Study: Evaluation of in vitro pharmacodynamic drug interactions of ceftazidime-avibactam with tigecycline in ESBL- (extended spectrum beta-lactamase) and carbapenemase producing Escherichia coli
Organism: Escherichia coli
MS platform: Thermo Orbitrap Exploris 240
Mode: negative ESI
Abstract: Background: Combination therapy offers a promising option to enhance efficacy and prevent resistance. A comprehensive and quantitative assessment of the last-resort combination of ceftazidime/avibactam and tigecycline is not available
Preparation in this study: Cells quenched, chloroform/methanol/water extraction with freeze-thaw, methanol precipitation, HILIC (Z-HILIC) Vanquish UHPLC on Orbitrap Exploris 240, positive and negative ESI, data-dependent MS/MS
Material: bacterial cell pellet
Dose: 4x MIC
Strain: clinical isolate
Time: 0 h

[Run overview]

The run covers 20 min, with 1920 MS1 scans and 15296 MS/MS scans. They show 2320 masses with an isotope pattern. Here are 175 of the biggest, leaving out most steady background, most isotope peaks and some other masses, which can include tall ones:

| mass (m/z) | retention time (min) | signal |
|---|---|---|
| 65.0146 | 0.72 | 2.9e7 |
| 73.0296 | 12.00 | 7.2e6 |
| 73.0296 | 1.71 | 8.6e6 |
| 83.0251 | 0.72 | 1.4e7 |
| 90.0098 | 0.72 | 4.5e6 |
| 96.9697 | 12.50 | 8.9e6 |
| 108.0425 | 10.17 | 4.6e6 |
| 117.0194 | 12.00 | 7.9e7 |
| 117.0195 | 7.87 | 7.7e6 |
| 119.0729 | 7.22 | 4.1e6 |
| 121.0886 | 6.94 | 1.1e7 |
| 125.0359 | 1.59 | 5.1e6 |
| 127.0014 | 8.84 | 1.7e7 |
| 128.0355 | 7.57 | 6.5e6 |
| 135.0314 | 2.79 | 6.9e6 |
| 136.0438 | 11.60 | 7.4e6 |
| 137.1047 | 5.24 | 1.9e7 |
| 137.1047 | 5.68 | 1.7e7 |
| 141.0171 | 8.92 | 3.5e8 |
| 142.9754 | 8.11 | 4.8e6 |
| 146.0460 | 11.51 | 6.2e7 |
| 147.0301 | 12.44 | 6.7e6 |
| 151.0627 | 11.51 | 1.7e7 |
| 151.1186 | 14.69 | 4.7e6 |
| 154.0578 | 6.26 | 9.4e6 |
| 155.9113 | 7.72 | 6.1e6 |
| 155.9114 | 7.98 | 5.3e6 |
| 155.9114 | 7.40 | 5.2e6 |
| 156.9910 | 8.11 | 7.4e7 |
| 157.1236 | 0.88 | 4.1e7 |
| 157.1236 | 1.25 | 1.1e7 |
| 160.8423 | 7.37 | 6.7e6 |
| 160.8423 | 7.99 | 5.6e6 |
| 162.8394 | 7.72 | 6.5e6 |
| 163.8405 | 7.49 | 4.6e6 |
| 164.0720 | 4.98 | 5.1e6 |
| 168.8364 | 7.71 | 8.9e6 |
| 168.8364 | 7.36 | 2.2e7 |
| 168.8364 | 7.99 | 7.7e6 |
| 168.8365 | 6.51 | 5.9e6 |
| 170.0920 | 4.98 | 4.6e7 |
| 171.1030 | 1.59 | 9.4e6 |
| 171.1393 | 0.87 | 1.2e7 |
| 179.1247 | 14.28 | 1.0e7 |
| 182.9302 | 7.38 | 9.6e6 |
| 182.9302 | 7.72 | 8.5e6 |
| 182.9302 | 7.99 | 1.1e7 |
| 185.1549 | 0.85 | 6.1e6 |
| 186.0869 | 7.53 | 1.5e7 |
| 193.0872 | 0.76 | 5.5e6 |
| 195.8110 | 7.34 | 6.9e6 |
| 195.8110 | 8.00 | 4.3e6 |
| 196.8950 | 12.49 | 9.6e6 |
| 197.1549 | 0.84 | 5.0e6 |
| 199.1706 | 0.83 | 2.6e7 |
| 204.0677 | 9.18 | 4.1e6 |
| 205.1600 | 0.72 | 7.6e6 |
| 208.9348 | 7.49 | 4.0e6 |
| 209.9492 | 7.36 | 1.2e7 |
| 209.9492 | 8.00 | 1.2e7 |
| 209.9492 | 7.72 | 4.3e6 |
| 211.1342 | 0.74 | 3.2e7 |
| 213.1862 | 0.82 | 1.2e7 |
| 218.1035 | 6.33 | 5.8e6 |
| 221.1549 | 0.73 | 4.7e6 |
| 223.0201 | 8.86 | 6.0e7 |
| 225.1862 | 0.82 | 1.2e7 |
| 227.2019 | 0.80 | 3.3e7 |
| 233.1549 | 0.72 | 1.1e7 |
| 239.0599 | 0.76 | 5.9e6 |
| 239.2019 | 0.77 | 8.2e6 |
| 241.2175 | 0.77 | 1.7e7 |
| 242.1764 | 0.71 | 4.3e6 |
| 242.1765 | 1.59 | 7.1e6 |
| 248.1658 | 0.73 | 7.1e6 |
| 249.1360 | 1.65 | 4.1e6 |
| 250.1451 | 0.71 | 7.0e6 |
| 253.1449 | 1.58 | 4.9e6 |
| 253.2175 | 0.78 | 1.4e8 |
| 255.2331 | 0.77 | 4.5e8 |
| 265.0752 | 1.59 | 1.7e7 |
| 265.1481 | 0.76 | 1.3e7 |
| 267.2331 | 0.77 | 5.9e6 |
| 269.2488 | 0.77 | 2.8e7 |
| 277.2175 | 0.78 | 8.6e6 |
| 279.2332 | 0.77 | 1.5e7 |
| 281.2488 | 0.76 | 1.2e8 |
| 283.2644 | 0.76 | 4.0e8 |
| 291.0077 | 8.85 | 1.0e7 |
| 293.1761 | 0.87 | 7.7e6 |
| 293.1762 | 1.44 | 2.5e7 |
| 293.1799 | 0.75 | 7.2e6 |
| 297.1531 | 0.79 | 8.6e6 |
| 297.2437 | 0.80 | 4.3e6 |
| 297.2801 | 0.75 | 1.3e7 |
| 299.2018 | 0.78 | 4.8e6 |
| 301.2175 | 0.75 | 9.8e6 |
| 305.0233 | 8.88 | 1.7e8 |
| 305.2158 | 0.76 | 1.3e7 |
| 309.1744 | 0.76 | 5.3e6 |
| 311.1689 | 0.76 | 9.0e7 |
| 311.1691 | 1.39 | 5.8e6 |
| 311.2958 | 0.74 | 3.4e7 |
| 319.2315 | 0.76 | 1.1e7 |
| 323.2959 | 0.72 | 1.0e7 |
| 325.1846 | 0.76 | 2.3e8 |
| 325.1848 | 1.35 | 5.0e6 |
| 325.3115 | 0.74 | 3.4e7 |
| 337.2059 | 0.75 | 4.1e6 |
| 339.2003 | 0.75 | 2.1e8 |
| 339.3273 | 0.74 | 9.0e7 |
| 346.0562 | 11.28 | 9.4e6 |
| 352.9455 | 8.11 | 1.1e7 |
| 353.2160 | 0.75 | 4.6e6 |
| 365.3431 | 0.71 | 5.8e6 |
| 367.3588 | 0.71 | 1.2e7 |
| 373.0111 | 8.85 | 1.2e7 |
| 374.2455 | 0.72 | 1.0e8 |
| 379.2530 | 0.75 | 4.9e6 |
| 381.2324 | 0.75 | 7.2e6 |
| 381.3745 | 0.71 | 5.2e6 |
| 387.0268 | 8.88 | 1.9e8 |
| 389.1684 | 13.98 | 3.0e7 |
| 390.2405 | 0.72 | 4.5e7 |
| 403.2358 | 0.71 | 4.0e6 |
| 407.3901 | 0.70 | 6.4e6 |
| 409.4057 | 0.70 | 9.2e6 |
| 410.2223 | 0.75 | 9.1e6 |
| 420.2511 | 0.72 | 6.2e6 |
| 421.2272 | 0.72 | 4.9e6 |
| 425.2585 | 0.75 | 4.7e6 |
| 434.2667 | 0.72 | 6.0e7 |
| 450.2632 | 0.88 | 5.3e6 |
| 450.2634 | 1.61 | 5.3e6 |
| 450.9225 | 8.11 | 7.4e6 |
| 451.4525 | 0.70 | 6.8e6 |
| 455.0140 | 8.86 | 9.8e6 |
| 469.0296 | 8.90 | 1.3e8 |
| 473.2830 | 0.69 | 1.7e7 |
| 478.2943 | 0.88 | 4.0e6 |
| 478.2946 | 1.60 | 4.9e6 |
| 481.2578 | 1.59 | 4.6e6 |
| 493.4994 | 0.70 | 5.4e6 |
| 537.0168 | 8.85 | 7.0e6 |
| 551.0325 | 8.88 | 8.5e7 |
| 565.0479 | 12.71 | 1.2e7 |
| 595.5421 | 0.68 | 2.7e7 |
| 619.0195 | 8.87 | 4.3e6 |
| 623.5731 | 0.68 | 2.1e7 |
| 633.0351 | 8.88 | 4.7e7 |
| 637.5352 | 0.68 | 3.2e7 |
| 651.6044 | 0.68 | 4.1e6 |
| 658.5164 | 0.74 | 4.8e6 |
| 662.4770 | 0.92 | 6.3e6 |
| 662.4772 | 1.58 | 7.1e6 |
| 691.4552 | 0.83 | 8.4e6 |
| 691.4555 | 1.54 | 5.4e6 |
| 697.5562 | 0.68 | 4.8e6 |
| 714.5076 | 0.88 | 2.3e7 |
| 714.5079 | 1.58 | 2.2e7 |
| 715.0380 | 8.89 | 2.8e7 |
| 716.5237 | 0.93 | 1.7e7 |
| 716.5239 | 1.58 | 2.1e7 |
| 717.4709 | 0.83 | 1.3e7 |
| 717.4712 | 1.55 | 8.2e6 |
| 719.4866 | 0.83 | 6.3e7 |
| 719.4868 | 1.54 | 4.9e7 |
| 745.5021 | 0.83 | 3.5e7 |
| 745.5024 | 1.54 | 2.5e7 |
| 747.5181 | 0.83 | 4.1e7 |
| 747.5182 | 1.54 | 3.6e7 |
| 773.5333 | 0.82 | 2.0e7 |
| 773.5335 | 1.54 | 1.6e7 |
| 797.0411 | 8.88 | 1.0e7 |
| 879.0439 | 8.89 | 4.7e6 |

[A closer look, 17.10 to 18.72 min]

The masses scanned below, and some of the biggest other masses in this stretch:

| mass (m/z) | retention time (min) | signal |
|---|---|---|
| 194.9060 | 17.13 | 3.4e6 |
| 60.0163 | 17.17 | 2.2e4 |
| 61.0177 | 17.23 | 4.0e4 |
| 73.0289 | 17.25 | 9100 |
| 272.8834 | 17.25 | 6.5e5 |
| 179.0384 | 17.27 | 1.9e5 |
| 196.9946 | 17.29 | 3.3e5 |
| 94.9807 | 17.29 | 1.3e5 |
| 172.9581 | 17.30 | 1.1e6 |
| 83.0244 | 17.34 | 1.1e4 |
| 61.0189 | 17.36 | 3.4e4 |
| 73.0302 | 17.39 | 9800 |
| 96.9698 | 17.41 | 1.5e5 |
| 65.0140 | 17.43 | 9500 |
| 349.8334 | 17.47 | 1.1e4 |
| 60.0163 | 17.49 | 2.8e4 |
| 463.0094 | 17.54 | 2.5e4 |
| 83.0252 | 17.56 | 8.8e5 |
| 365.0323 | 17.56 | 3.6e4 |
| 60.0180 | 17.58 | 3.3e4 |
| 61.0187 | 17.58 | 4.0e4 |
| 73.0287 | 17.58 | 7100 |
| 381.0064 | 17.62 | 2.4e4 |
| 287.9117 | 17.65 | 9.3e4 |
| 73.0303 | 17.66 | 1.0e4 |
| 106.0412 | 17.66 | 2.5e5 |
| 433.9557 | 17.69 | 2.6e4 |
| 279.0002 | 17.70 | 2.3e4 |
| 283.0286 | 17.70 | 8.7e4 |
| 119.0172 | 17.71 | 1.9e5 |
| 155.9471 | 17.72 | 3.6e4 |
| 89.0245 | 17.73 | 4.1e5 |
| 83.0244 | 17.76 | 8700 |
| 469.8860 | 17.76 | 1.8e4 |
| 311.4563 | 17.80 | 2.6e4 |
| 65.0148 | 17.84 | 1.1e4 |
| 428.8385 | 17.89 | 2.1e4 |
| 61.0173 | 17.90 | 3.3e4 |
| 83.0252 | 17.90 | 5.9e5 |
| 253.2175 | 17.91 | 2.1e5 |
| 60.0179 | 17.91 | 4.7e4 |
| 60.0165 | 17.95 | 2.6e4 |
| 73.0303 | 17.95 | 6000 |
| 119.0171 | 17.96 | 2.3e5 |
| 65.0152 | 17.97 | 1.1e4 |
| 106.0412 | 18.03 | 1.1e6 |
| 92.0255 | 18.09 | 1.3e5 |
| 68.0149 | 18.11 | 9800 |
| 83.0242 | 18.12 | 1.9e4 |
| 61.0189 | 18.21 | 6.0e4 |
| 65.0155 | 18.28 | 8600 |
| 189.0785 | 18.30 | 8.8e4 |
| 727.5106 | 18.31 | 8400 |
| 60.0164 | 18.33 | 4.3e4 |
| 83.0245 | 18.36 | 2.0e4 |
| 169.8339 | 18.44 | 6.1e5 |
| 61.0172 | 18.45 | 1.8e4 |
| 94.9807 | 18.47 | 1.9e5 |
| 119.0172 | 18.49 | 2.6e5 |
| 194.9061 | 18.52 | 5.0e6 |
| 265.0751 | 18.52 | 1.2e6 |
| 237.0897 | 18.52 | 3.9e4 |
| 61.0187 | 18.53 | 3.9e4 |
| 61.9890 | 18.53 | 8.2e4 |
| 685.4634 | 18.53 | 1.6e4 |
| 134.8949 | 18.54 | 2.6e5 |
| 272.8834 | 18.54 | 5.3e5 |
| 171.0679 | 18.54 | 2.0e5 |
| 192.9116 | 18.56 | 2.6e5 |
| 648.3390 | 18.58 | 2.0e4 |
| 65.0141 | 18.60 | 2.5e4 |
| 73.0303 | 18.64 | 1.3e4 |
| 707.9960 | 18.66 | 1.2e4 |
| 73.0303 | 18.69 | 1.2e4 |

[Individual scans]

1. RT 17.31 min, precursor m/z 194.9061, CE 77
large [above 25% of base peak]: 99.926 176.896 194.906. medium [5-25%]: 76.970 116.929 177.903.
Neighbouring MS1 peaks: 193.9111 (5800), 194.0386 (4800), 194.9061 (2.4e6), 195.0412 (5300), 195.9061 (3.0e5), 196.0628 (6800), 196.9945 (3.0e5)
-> Reads as inorganic or metal-containing ion.

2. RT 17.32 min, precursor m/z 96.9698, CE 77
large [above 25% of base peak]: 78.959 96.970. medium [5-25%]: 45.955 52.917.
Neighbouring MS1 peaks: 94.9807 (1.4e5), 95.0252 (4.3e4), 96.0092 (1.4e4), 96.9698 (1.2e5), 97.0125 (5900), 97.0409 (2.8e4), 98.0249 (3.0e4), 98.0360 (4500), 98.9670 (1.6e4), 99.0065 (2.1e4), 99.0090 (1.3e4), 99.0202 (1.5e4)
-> Ion formula probably CH2ClO3-.
Possible structures for CH3ClO3 [M-H]- (probability):
- chloromethanetriol, OC(O)(O)Cl (0.37)
- something else (0.63)
Fragment ions:
- 78.959: CClO2-
- 96.970: CH2ClO3- (precursor)

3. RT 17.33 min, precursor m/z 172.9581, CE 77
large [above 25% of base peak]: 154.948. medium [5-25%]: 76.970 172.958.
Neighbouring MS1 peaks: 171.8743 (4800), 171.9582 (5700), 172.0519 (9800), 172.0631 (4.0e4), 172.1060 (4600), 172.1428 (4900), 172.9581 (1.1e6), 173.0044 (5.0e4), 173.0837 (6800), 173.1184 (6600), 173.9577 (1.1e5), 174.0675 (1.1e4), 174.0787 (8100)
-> Reads as inorganic or metal-containing ion.

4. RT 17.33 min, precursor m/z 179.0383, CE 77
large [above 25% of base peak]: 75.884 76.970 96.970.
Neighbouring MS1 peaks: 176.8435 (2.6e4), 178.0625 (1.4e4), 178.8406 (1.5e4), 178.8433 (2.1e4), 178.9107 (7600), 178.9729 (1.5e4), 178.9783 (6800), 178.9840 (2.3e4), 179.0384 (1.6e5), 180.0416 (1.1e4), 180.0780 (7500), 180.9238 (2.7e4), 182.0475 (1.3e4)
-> Ion formula probably C6H11O4S-.

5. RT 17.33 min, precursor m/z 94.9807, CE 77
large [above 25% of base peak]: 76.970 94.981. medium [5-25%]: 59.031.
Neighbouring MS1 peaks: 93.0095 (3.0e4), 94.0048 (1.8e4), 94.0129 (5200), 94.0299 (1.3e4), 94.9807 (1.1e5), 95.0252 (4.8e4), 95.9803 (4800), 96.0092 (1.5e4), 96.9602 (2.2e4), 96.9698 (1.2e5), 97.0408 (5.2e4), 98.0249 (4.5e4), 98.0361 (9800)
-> CH3O3S-; most likely CH4O3S as [M-H]-. No structure assigned. A better scan would help confirm this.
Possible structures for CH4O3S [M-H]- (probability):
- Methanesulfonic acid, CS(=O)(=O)O (0.29)
- C=S(=O)(O)O (0.05)
- hydroxymethanesulfinic acid, O=S(O)CO (0.03)
- something else (0.63)
Fragment ions:
- 76.970: CHO2S-
- 94.981: CH3O3S- (precursor)

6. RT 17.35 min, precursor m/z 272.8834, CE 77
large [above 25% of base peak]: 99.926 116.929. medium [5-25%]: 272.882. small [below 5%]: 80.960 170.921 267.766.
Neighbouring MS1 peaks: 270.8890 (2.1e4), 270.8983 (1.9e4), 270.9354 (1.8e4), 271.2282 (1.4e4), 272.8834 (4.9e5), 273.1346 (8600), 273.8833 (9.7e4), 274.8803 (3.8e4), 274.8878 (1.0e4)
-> Reads as inorganic or metal-containing ion.

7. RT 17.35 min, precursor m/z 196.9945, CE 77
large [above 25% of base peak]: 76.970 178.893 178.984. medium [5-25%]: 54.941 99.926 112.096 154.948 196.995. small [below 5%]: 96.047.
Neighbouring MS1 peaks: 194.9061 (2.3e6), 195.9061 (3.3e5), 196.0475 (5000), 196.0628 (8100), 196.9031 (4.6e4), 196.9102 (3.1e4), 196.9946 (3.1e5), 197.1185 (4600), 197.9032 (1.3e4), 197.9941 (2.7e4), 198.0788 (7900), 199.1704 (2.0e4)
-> Reads as inorganic or metal-containing ion.

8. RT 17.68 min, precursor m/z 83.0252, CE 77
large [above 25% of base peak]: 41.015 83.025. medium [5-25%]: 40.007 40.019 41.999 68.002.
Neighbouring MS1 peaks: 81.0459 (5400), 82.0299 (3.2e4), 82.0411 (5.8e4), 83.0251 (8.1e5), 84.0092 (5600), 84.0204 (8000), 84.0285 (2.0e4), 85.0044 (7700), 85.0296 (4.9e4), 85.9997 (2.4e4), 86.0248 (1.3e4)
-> C3H3N2O-; most likely C3H4N2O as [M-H]-. No structure assigned.
Possible structures for C3H4N2O [M-H]- (probability):
- N-cyanoacetamide, CC(=O)NC#N (0.31)
- something else (0.69)
Fragment ions:
- 40.019: C2H2N-
- 41.999: CNO-
- 68.002: C2N2O-•
- 83.025: C3H3N2O- (precursor)

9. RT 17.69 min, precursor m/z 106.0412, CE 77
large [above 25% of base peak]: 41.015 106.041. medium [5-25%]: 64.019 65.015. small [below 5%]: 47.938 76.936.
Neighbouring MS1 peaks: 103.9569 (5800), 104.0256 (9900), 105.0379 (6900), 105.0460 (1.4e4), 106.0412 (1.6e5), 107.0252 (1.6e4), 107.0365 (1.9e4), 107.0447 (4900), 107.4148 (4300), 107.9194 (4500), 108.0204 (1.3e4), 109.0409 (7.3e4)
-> The ion is C5H4N3-.
Fragment ions:
- 64.019: C4H2N-
- 65.015: C3HN2-
- 106.041: C5H4N3- (precursor)

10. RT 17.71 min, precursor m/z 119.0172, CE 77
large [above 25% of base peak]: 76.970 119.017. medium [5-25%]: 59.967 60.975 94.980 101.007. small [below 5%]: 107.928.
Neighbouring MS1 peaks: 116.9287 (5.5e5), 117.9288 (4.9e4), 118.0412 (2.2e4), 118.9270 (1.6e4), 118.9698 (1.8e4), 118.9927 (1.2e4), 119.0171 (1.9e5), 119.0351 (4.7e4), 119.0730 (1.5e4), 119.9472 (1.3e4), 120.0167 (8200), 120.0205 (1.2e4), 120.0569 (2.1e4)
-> Ion formula probably C4H7O2S-.
Fragment ions:
- 60.975: CHOS-
- 76.970: CHO2S-
- 101.007: C4H5OS-
- 119.017: C4H7O2S- (precursor)

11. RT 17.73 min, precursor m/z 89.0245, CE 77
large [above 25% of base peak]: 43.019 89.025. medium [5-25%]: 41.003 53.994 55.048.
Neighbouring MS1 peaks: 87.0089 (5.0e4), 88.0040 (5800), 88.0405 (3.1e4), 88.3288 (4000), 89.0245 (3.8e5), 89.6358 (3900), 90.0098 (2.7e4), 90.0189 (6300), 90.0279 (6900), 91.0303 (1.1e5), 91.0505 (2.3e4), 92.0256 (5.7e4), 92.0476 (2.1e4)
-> The ion is C3H5O3-.
Fragment ions:
- 41.003: C2HO-
- 43.019: C2H3O-
- 89.025: C3H5O3- (precursor)

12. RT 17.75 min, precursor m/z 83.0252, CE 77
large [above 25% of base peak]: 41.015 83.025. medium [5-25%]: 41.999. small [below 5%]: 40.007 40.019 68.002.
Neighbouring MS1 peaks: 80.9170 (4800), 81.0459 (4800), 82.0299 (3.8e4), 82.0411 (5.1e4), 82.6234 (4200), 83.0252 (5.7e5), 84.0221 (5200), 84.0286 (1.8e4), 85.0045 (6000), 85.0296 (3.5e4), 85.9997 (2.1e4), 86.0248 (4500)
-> C3H3N2O-; most likely C3H4N2O as [M-H]-. No structure assigned.
Possible structures for C3H4N2O [M-H]- (probability):
- N-cyanoacetamide, CC(=O)NC#N (0.31)
- something else (0.69)
Fragment ions:
- 40.019: C2H2N-
- 41.999: CNO-
- 68.002: C2N2O-•
- 83.025: C3H3N2O- (precursor)

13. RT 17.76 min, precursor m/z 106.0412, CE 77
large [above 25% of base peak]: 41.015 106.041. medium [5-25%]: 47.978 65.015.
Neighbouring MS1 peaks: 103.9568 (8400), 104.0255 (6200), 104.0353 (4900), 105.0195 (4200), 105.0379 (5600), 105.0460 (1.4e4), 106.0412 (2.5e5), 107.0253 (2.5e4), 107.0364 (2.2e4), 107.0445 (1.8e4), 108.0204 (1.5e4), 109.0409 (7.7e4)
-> C5H4N3-; most likely C5H5N3 as [M-H]-. No structure assigned.
Fragment ions:
- 65.015: C3HN2-
- 106.041: C5H4N3- (precursor)

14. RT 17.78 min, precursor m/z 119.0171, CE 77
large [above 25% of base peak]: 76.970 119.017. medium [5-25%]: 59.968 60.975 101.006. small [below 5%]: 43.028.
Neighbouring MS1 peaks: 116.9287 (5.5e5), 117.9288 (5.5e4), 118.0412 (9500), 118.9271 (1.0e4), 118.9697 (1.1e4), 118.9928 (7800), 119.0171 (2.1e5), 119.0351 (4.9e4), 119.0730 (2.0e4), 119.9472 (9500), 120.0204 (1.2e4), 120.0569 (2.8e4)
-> Ion formula probably C4H7O2S-.
Fragment ions:
- 60.975: CHOS-
- 76.970: CHO2S-
- 101.006: C4H5OS-
- 119.017: C4H7O2S- (precursor)

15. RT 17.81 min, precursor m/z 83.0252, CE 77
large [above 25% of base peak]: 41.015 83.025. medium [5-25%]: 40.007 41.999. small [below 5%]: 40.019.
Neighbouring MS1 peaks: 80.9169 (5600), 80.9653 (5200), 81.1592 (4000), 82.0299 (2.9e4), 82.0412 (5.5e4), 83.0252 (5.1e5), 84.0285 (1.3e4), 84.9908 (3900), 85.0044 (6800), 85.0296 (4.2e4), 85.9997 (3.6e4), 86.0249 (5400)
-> C3H3N2O-; most likely C3H4N2O as [M-H]-. No structure assigned.
Possible structures for C3H4N2O [M-H]- (probability):
- N-cyanoacetamide, CC(=O)NC#N (0.31)
- something else (0.69)
Fragment ions:
- 40.019: C2H2N-
- 41.999: CNO-
- 83.025: C3H3N2O- (precursor)

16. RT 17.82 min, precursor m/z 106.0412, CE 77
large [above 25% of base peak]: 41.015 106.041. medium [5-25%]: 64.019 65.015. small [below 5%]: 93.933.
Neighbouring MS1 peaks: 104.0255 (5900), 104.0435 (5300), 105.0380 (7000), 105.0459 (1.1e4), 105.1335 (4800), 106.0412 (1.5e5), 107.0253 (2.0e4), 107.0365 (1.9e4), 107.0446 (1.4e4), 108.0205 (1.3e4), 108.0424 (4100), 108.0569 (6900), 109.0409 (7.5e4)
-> The ion is C5H4N3-.
Fragment ions:
- 64.019: C4H2N-
- 65.015: C3HN2-
- 106.041: C5H4N3- (precursor)

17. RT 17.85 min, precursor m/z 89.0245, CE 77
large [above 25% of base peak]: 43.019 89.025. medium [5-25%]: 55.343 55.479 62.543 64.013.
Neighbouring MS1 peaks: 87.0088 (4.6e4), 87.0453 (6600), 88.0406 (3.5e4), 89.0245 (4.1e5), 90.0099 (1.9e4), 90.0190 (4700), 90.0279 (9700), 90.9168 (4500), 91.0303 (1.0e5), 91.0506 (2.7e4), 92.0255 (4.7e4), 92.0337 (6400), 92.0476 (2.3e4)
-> The ion is C3H5O3-.
Fragment ions:
- 43.019: C2H3O-
- 89.025: C3H5O3- (precursor)

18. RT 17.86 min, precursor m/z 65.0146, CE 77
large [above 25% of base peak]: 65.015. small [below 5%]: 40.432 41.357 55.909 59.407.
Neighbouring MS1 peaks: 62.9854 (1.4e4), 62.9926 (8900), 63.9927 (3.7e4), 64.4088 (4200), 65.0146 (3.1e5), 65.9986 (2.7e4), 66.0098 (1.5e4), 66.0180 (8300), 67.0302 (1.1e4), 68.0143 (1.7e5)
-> The ion is C3HN2-. A better scan would help confirm this.

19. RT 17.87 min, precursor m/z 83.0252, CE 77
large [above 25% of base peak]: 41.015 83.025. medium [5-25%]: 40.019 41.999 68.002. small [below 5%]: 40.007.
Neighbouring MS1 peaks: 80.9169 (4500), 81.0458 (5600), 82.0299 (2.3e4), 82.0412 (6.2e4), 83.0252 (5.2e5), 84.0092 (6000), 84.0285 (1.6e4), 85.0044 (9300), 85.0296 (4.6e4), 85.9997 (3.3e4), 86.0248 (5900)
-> C3H3N2O-; most likely C3H4N2O as [M-H]-. No structure assigned.
Possible structures for C3H4N2O [M-H]- (probability):
- N-cyanoacetamide, CC(=O)NC#N (0.31)
- something else (0.69)
Fragment ions:
- 40.019: C2H2N-
- 41.999: CNO-
- 68.002: C2N2O-•
- 83.025: C3H3N2O- (precursor)

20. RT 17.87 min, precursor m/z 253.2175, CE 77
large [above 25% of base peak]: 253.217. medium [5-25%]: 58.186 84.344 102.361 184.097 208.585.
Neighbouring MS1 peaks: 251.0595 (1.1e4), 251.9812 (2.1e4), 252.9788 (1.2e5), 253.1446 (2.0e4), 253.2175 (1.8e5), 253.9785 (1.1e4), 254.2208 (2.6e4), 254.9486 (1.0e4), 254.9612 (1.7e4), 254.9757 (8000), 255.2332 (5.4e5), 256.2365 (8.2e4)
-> The ion is C16H29O2-. A better scan would help confirm this.

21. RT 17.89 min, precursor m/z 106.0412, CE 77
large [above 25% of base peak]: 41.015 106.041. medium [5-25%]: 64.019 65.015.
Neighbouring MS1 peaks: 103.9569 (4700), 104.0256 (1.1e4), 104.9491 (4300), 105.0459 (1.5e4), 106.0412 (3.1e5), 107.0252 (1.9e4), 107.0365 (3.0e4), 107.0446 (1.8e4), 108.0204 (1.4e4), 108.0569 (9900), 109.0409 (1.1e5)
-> C5H4N3-; most likely C5H5N3 as [M-H]-. No structure assigned.
Possible structures for C5H5N3 [M-H]- (probability):
- 5-ethynyl-1H-imidazol-2-amine, C#Cc1cnc(N)[nH]1 (0.10)
- CC(CC#N)=NC#N (in silico) (0.04)
- something else (0.86)
Fragment ions:
- 64.019: C4H2N-
- 65.015: C3HN2-
- 106.041: C5H4N3- (precursor)

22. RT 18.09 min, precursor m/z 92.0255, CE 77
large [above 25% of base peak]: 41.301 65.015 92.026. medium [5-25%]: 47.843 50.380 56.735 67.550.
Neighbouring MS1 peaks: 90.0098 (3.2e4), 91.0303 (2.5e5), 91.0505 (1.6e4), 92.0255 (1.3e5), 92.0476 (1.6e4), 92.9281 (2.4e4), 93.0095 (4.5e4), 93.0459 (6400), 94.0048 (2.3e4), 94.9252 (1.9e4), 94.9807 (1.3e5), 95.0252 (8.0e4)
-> The ion is C4H2N3-. A better scan would help confirm this.

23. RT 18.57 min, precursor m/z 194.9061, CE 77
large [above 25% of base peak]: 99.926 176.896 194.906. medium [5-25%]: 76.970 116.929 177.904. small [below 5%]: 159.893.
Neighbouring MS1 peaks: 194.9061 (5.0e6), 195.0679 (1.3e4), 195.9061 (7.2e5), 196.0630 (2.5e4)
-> Reads as inorganic or metal-containing ion.

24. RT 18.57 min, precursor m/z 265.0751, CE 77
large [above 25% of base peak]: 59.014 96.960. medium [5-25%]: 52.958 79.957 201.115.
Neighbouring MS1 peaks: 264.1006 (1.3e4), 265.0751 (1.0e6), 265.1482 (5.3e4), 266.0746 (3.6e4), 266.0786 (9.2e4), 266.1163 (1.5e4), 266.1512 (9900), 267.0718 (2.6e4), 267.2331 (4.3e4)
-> C10H17O6S-; most likely C10H18O6S as [M-H]-. No structure assigned. A better scan would help confirm this.
Fragment ions:
- 59.014: C2H3O2-
- 96.960: HO4S-

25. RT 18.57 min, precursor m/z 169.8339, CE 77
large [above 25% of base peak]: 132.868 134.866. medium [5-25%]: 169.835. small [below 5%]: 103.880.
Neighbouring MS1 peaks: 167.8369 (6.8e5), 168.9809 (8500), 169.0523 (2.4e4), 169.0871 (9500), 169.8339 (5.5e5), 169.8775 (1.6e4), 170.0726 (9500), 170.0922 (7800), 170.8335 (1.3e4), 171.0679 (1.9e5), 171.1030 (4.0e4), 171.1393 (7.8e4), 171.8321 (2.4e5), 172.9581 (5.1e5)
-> Reads as inorganic or metal-containing ion. A better scan would help confirm this.

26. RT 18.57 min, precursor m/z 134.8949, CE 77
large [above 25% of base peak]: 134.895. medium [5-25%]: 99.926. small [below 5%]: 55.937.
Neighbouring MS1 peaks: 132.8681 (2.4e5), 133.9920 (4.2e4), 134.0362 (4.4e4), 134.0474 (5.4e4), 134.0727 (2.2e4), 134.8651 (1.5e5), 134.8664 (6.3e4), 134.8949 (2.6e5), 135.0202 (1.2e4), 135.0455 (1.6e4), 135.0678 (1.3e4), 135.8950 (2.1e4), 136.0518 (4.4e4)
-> Reads as inorganic or metal-containing ion. A better scan would help confirm this. The spectrum may be mixed.

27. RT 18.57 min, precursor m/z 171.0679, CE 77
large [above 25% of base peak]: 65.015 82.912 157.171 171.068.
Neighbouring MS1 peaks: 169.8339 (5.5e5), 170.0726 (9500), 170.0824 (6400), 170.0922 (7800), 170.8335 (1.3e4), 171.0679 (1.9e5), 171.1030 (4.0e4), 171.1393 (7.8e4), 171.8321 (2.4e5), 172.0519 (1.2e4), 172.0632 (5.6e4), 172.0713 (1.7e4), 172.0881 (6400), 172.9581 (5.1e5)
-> The ion is C9H7N4-. A better scan would help confirm this.

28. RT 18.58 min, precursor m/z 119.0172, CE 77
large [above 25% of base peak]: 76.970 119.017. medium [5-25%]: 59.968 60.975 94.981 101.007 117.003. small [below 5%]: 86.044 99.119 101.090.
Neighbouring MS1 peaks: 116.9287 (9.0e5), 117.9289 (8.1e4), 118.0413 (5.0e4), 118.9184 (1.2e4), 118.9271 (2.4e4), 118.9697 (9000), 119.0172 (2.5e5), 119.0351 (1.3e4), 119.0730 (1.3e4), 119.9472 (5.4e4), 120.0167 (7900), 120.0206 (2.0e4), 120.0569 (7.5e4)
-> Ion formula probably C4H7O2S-. Likely class: Sulfonyls.
Fragment ions:
- 60.975: CHOS-
- 76.970: CHO2S-
- 101.007: C4H5OS-
- 119.017: C4H7O2S- (precursor)

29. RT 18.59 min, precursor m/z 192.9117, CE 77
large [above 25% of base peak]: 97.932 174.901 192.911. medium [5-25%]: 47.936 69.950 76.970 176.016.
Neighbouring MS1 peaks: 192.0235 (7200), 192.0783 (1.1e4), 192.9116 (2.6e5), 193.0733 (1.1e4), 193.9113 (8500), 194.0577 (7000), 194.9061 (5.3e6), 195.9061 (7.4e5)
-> Reads as inorganic or metal-containing ion. A better scan would help confirm this.

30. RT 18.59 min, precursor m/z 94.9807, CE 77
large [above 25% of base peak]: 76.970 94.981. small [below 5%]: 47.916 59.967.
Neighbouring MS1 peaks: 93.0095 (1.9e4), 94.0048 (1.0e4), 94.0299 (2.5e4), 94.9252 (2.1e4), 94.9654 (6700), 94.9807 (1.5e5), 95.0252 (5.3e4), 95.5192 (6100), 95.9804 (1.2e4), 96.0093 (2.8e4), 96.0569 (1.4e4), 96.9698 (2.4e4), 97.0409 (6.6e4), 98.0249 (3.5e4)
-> The ion is CH3O3S-.
Possible structures for CH4O3S [M-H]- (probability):
- Methanesulfonic acid, CS(=O)(=O)O (0.14)
- C=S(=O)(O)O (0.04)
- something else (0.82)
Fragment ions:
- 76.970: CHO2S-
- 94.981: CH3O3S- (precursor)

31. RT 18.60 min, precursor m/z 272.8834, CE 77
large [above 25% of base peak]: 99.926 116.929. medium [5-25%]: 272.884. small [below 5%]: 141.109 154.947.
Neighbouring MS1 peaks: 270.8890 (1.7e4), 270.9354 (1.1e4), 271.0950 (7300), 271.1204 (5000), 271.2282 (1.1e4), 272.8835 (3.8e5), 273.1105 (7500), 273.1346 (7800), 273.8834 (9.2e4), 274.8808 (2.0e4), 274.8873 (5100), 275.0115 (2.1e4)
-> Reads as inorganic or metal-containing ion.

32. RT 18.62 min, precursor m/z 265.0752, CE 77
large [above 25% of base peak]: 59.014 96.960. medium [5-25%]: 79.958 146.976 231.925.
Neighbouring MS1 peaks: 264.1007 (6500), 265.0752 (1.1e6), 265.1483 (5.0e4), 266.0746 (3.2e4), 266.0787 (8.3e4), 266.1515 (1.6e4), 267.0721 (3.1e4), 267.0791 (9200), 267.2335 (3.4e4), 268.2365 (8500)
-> C10H17O6S-; most likely C10H18O6S as [M-H]-. No structure assigned. A better scan would help confirm this.
Fragment ions:
- 59.014: C2H3O2-
- 96.960: HO4S-
- 146.976: C4H3O4S-

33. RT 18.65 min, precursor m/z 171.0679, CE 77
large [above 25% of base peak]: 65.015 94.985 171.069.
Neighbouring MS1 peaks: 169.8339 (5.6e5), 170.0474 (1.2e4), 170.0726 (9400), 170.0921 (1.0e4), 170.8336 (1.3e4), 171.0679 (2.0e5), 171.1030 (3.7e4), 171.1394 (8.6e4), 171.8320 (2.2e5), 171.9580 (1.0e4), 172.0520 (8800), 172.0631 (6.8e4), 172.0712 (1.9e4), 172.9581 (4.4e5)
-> C9H7N4-; most likely C9H8N4 as [M-H]-. No structure assigned. A better scan would help confirm this.
Fragment ions:
- 65.015: C3HN2-
- 171.069: C9H7N4- (precursor)

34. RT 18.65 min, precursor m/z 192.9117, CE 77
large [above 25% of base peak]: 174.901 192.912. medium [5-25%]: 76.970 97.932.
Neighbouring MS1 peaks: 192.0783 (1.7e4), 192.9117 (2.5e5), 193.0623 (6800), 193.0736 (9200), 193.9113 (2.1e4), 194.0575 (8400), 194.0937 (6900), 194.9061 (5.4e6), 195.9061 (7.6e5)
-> Reads as inorganic or metal-containing ion. A better scan would help confirm this.

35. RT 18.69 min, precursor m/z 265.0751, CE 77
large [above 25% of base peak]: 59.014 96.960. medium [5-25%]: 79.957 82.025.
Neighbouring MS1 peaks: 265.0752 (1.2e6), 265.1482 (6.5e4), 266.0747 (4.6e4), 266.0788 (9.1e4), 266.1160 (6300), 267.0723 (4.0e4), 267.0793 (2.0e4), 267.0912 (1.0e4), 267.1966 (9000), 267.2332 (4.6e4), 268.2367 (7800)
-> C10H17O6S-; most likely C10H18O6S as [M-H]-. No structure assigned. A better scan would help confirm this.
Fragment ions:
- 59.014: C2H3O2-
- 96.960: HO4S-

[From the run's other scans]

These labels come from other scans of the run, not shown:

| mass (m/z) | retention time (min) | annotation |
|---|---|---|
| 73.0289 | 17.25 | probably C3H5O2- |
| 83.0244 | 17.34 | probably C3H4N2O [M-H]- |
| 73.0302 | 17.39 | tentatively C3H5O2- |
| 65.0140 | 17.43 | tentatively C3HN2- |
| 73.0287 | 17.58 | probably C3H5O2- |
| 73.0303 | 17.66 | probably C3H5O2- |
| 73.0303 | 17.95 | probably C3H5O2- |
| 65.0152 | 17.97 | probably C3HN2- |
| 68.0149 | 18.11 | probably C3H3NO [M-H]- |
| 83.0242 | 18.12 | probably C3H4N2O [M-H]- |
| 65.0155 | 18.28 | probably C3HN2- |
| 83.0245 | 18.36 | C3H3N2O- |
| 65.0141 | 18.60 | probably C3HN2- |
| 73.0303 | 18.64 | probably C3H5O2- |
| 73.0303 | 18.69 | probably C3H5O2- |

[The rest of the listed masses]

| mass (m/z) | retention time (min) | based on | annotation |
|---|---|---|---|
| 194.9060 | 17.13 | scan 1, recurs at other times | probably an inorganic or metal-containing ion (perhaps background, or a peak's tail) |
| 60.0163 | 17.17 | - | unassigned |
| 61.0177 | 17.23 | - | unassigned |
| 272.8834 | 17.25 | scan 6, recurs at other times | probably an inorganic or metal-containing ion (perhaps background, or a peak's tail) |
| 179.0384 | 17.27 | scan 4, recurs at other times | tentatively C6H11O4S- (perhaps background, or a peak's tail) |
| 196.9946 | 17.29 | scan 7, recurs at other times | probably an inorganic or metal-containing ion (perhaps background, or a peak's tail) |
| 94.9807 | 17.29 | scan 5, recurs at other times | probably CH4O3S [M-H]- (perhaps background, or a peak's tail) |
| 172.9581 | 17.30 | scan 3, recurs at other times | probably an inorganic or metal-containing ion (perhaps background, or a peak's tail) |
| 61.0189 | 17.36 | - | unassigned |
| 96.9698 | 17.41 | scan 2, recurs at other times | tentatively CH2ClO3- (perhaps background, or a peak's tail) |
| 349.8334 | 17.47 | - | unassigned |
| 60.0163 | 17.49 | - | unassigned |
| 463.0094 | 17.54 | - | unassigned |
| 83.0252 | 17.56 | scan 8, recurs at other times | probably C3H4N2O [M-H]- (perhaps background, or a peak's tail) |
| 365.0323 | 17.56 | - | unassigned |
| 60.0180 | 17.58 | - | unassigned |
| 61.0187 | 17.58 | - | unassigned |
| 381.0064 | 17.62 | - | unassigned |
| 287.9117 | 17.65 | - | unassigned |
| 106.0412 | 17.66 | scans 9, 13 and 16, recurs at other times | probably C5H5N3 [M-H]- (perhaps background, or a peak's tail) |
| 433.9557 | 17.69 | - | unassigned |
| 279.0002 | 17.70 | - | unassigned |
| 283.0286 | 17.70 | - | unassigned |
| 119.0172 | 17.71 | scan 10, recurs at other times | tentatively C4H7O2S- (perhaps background, or a peak's tail) |
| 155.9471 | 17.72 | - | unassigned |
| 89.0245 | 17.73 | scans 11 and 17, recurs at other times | C3H5O3- (perhaps background, or a peak's tail) |
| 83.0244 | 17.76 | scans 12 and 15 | probably C3H4N2O [M-H]- |
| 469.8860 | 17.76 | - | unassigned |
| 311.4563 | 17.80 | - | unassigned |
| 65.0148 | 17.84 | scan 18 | probably C3HN2- |
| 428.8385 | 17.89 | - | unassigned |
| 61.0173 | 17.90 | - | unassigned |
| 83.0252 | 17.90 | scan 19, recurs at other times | probably C3H4N2O [M-H]- (perhaps background, or a peak's tail) |
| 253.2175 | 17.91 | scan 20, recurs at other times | probably C16H29O2- (perhaps background, or a peak's tail) |
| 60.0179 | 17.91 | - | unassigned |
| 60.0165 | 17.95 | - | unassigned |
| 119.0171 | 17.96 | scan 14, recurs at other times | tentatively C4H7O2S- (perhaps background, or a peak's tail) |
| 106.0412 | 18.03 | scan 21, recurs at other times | probably C5H5N3 [M-H]- (perhaps background, or a peak's tail) |
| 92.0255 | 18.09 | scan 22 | probably C4H2N3- |
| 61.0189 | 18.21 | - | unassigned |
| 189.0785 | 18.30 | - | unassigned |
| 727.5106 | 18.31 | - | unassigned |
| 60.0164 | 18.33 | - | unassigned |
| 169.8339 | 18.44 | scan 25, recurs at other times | probably an inorganic or metal-containing ion (perhaps background, or a peak's tail) |
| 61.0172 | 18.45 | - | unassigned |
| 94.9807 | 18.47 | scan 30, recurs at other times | CH3O3S- (perhaps background, or a peak's tail) |
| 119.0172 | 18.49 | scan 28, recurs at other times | tentatively C4H7O2S- (perhaps background, or a peak's tail) |
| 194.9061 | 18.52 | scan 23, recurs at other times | probably an inorganic or metal-containing ion (perhaps background, or a peak's tail) |
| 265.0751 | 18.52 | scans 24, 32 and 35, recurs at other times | probably C10H18O6S [M-H]- (perhaps background, or a peak's tail) |
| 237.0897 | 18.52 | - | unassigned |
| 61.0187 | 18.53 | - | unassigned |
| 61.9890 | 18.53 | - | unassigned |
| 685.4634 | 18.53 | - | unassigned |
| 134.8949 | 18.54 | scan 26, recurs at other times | probably an inorganic or metal-containing ion (perhaps background, or a peak's tail) |
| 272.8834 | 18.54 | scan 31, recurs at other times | probably an inorganic or metal-containing ion (perhaps background, or a peak's tail) |
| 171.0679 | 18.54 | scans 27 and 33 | probably C9H8N4 [M-H]- |
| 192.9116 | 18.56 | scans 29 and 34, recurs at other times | probably an inorganic or metal-containing ion (perhaps background, or a peak's tail) |
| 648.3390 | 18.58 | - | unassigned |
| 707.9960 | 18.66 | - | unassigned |